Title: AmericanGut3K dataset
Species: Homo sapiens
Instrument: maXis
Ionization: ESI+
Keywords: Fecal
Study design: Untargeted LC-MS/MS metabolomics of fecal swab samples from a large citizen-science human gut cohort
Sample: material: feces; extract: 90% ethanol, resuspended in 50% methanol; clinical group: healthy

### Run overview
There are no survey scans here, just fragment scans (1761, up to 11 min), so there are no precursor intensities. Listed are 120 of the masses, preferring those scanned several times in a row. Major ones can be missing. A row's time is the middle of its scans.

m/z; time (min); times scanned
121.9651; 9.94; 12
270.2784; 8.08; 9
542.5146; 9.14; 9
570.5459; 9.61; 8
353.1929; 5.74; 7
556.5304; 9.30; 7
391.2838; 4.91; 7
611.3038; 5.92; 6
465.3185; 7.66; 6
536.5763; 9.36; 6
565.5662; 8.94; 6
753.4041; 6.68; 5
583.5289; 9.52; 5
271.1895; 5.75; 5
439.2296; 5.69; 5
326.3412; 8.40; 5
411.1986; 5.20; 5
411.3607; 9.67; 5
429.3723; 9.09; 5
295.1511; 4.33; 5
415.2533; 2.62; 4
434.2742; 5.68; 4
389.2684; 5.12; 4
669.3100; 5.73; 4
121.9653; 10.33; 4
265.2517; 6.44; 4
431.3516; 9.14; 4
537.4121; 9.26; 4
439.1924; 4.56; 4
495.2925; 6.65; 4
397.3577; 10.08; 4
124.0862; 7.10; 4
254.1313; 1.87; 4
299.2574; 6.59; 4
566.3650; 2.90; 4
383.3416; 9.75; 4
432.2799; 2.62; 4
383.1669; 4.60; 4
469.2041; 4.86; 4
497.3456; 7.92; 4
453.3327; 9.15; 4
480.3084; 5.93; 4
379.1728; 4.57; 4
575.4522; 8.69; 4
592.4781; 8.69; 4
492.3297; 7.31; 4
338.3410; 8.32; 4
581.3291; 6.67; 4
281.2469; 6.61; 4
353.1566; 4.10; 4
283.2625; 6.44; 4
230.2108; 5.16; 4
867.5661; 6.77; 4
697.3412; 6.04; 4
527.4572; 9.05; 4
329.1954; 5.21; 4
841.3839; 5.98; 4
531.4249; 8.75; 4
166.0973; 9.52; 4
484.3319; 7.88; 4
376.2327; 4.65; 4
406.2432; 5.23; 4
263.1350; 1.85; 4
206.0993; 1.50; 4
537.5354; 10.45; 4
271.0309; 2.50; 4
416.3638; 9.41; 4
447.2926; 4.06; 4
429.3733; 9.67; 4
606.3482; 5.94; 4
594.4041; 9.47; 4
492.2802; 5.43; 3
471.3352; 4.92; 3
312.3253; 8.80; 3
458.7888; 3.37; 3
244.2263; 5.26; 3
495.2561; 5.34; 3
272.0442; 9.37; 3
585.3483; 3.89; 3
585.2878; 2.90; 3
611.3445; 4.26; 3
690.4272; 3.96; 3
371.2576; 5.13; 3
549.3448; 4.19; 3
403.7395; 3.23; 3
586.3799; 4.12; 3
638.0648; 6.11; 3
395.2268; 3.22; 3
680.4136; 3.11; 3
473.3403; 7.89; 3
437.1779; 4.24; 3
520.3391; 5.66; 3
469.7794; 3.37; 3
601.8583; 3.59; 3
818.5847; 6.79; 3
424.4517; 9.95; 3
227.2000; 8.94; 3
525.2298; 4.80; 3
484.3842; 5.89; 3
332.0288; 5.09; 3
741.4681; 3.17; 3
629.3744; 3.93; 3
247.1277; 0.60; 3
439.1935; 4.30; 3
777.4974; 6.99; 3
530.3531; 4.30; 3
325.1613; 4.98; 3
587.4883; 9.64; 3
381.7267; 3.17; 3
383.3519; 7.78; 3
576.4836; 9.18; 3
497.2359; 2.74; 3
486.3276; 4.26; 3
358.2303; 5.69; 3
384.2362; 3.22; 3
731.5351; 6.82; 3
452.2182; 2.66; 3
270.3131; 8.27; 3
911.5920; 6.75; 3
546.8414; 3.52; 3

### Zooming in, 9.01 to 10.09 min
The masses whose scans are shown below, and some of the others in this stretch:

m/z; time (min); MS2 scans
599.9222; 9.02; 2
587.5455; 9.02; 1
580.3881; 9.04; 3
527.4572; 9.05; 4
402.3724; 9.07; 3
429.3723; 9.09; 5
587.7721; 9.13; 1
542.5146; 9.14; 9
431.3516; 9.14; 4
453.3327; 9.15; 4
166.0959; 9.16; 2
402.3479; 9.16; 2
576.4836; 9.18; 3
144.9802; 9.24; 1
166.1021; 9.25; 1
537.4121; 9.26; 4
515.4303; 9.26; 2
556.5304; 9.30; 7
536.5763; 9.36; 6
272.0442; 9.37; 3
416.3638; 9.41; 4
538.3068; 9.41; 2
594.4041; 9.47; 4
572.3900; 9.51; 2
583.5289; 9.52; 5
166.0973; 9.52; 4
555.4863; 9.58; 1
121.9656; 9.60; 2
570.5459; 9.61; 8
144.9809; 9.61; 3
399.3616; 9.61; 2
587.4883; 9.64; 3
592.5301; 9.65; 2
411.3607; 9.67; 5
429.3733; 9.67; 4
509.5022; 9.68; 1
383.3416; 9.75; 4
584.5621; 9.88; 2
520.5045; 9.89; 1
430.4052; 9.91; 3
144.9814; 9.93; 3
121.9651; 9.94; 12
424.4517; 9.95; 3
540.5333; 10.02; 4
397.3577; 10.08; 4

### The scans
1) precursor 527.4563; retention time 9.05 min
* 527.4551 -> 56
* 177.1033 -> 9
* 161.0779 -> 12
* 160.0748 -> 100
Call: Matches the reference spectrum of N-lignoceroyl-5-hydroxytryptamide. Formula C34H58N2O2, ion [M+H]+, structure CCCCCCCCCCCCCCCCCCCCCCCC(=O)NCCc1c[nH]c2ccc(O)cc12. Chain isomers are possible.
Assigned peaks: m/z 160.0748 C10H10NO+; m/z 527.4551 C34H59N2O2+ precursor

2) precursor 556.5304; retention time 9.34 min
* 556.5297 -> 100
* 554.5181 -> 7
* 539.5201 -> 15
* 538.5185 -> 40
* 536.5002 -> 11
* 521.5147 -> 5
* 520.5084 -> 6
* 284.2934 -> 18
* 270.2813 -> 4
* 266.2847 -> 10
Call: Likely the lipid Cer 34:0;O3 (C34H69NO4, [M+H]+).
Assigned peaks: m/z 266.2847 C18H36N+; m/z 284.2934 C18H38NO+; m/z 520.5084 C34H66NO2+; m/z 538.5185 C34H68NO3+; m/z 556.5297 C34H70NO4+ precursor

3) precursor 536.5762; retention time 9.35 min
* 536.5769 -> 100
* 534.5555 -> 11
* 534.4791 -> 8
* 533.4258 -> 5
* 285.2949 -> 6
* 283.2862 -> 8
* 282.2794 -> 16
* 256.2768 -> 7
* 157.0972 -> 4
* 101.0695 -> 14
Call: Best ion formula, uncertain: C36H74NO+.

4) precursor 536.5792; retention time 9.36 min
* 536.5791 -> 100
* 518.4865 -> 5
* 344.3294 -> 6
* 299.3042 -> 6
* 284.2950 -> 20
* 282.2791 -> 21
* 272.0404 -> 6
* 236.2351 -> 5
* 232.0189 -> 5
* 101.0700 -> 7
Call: By mass alone: 101.0700 C4H9N2O+. No confident formula. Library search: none.

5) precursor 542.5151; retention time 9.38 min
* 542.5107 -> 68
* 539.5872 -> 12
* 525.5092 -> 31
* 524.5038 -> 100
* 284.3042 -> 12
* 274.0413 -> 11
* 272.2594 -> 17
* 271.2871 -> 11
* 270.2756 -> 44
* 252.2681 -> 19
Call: Likely the lipid Cer 33:0;O3 (C33H67NO4, [M+H]+).
Assigned peaks: m/z 252.2681 C17H34N+; m/z 524.5038 C33H66NO3+; m/z 542.5107 C33H68NO4+ precursor

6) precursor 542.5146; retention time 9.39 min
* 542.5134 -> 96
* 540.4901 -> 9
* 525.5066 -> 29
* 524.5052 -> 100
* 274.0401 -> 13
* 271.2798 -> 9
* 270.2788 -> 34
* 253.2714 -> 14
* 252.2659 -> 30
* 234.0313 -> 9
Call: The ion is C33H68NO4+.

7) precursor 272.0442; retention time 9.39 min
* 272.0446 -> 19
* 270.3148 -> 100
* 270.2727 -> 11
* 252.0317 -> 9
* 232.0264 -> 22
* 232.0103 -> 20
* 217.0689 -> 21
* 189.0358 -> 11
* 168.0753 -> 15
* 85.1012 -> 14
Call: Best ion formula, uncertain: C13H10ClF3N+.

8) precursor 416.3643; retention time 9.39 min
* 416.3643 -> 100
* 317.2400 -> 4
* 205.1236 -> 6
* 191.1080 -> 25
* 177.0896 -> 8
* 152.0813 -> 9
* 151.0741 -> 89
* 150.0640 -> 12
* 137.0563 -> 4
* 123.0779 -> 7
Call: Ranked ion formulas (unconfirmed): C24H51NO2P+ 0.09. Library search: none.

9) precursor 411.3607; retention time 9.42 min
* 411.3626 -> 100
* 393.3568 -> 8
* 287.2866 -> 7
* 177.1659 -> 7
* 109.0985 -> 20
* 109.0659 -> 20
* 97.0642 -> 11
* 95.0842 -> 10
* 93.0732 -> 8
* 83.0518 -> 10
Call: Best ion formula, uncertain: C29H47O+. This scan alone may not settle the call.

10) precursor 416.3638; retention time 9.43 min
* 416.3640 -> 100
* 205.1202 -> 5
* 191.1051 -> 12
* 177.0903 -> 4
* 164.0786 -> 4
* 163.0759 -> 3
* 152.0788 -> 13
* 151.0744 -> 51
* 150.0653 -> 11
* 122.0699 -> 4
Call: Ranked ion formulas (unconfirmed): C24H51NO2P+ 0.09. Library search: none.

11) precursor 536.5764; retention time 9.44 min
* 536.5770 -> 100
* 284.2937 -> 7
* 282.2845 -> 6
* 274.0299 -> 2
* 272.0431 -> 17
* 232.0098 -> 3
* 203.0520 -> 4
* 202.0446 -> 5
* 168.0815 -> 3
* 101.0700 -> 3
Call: Best ion formula, uncertain: C36H74NO+. This scan alone may not settle the call.

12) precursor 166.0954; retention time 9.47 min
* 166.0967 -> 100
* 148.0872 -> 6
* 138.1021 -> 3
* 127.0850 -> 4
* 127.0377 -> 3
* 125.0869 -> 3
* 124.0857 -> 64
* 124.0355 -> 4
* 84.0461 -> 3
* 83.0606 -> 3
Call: Likely formula C8H11N3O ([M+H]+, ion C8H12N3O+).
Assigned peaks: m/z 83.0606 C4H7N2+; m/z 124.0857 C6H10N3+; m/z 127.0850 C6H11N2O+; m/z 138.1021 C7H12N3+; m/z 148.0872 C8H10N3+; m/z 166.0967 C8H12N3O+ precursor
Chance of each structure for C8H11N3O [M+H]+: 0.08 CC(=O)Nc1ccc(C)c(N)n1 (in silico); 0.04 CC(=O)Nc1cc(C)cc(N)n1 (in silico); 0.03 CC(=O)Nc1nc(N)ccc1C (in silico); 0.85 something else

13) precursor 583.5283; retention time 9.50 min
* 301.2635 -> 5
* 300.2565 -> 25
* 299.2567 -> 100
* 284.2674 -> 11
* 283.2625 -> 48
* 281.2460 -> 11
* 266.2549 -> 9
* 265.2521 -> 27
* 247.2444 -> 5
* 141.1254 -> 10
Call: Likely formula C36H70O5 ([M+H]+, ion C36H71O5+). This scan alone may not settle the call.
Assigned peaks: m/z 265.2521 C18H33O+; m/z 281.2460 C18H33O2+; m/z 283.2625 C18H35O2+; m/z 299.2567 C18H35O3+

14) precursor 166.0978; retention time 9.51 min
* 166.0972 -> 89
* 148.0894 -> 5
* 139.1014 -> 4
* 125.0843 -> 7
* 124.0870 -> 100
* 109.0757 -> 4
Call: Best ion formula, uncertain: C8H12N3O+. This scan alone may not settle the call.
Assigned peaks: m/z 109.0757 C6H9N2+; m/z 124.0870 C6H10N3+; m/z 166.0972 C8H12N3O+ precursor
Chance of each structure for C8H11N3O [M+H]+: 0.05 N-(2,5-dimethylpyrimidin-4-yl)acetamide, CC(=O)Nc1nc(C)ncc1C (in silico); 0.04 N-(2,6-dimethylpyrimidin-4-yl)acetamide, CC(=O)Nc1cc(C)nc(C)n1 (in silico); 0.04 N-(4,6-dimethylpyrimidin-2-yl)acetamide, CC(=O)Nc1nc(C)cc(C)n1; 0.87 something else

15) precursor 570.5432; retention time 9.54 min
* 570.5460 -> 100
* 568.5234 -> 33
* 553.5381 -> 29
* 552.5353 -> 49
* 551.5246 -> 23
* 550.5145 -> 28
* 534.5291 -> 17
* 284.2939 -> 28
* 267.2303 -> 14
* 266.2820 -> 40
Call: Likely formula C35H71NO4 ([M+H]+, ion C35H72NO4+). Class: Sphingolipids.
Assigned peaks: m/z 266.2820 C18H36N+; m/z 267.2303 C17H31O2+; m/z 284.2939 C18H38NO+; m/z 552.5353 C35H70NO3+; m/z 570.5460 C35H72NO4+ precursor

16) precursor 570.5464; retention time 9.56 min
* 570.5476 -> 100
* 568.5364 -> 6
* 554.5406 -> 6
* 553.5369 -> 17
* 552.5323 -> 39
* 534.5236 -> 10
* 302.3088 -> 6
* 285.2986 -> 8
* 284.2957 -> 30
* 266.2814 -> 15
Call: Neutral losses: H2O to 552.5323, 2 H2O to 534.5236. No confident formula. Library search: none.

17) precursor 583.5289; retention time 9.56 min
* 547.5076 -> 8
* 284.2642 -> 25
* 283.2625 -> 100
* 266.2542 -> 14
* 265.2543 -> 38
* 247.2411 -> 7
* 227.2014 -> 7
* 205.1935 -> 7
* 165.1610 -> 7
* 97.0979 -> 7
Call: The ion is C36H71O5+. This scan alone may not settle the call.
Assigned peaks: m/z 205.1935 C15H25+; m/z 247.2411 C18H31+; m/z 283.2625 C18H35O2+; m/z 547.5076 C36H67O3+
Chance of each structure for C36H70O5 [M+H]+: 0.19 12-(7-hydroxyoctadecanoyloxy)octadecanoic acid, CCCCCCCCCCCC(O)CCCCCC(=O)OC(CCCCCC)CCCCCCCCCCC(=O)O; 0.10 12-(12-hydroxyoctadecanoyloxy)octadecanoic acid, CCCCCCC(O)CCCCCCCCCCC(=O)OC(CCCCCC)CCCCCCCCCCC(=O)O; 0.03 4-(12-hydroxyoctadecanoyloxy)octadecanoic acid, CCCCCCCCCCCCCCC(CCC(=O)O)OC(=O)CCCCCCCCCCC(O)CCCCCC; 0.68 something else

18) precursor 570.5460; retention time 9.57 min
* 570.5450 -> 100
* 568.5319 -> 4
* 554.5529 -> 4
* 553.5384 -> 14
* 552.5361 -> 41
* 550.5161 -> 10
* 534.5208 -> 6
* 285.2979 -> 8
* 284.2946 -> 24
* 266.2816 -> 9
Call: Likely formula C35H71NO4 ([M+H]+, ion C35H72NO4+).
Assigned peaks: m/z 266.2816 C18H36N+; m/z 284.2946 C18H38NO+; m/z 534.5208 C35H68NO2+; m/z 552.5361 C35H70NO3+; m/z 570.5450 C35H72NO4+ precursor

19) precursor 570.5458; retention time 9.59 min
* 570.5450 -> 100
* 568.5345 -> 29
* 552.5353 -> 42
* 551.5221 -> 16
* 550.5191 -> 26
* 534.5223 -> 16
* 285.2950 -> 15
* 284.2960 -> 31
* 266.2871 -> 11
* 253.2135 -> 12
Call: The ion is C35H72NO4+. This scan alone may not settle the call.

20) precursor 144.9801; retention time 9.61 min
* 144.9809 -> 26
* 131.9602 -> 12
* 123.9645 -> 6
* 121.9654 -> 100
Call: Likely inorganic or metal-containing ion.

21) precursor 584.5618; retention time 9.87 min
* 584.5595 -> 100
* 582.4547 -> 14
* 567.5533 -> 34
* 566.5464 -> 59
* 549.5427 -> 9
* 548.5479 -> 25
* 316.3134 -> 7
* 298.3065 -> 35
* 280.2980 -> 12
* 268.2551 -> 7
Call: The ion is C36H74NO4+.
Assigned peaks: m/z 280.2980 C19H38N+; m/z 566.5464 C36H72NO3+; m/z 584.5595 C36H74NO4+ precursor

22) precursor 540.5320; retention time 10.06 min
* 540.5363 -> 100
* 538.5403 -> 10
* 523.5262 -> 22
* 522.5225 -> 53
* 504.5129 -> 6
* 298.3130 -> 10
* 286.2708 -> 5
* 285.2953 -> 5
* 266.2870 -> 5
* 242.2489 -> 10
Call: The ion is C34H70NO3+.
Assigned peaks: m/z 286.2708 C17H36NO2+; m/z 504.5129 C34H66NO+; m/z 522.5225 C34H68NO2+; m/z 540.5363 C34H70NO3+ precursor

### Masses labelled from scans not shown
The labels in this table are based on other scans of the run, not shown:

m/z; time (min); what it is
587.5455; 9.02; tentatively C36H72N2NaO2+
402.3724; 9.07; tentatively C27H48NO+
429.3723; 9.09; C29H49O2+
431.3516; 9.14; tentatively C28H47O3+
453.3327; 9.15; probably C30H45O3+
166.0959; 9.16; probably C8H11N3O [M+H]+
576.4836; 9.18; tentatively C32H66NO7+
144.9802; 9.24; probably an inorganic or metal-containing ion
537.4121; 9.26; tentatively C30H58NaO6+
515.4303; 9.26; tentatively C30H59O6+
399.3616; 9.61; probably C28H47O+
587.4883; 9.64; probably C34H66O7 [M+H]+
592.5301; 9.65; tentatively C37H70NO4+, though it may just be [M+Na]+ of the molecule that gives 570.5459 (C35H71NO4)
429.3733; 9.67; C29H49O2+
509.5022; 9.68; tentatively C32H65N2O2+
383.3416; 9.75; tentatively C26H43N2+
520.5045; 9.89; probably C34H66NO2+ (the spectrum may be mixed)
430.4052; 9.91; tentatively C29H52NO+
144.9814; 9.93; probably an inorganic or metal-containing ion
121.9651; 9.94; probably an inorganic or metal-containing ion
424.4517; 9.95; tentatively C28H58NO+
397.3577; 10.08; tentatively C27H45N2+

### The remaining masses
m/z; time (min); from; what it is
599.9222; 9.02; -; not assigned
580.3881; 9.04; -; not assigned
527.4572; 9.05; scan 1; putatively N-lignoceroyl-5-hydroxytryptamide or an isomer, C34H58N2O2 [M+H]+
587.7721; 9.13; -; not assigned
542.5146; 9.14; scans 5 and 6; likely Cer 33:0;O3, C33H67NO4 [M+H]+
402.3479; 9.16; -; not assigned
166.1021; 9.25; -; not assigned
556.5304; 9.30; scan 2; likely Cer 34:0;O3, C34H69NO4 [M+H]+
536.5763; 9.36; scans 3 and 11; tentatively C36H74NO+
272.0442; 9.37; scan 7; tentatively C13H10ClF3N+
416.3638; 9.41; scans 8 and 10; not assigned
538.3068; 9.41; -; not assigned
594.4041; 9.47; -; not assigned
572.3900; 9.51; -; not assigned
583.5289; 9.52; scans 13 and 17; probably C36H70O5 [M+H]+
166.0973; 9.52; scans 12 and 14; probably C8H11N3O [M+H]+
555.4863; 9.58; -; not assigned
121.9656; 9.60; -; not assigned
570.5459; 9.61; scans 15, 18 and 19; probably C35H71NO4 [M+H]+
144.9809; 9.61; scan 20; probably an inorganic or metal-containing ion
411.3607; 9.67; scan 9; tentatively C29H47O+
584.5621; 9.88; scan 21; C36H74NO4+
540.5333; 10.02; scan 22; C34H70NO3+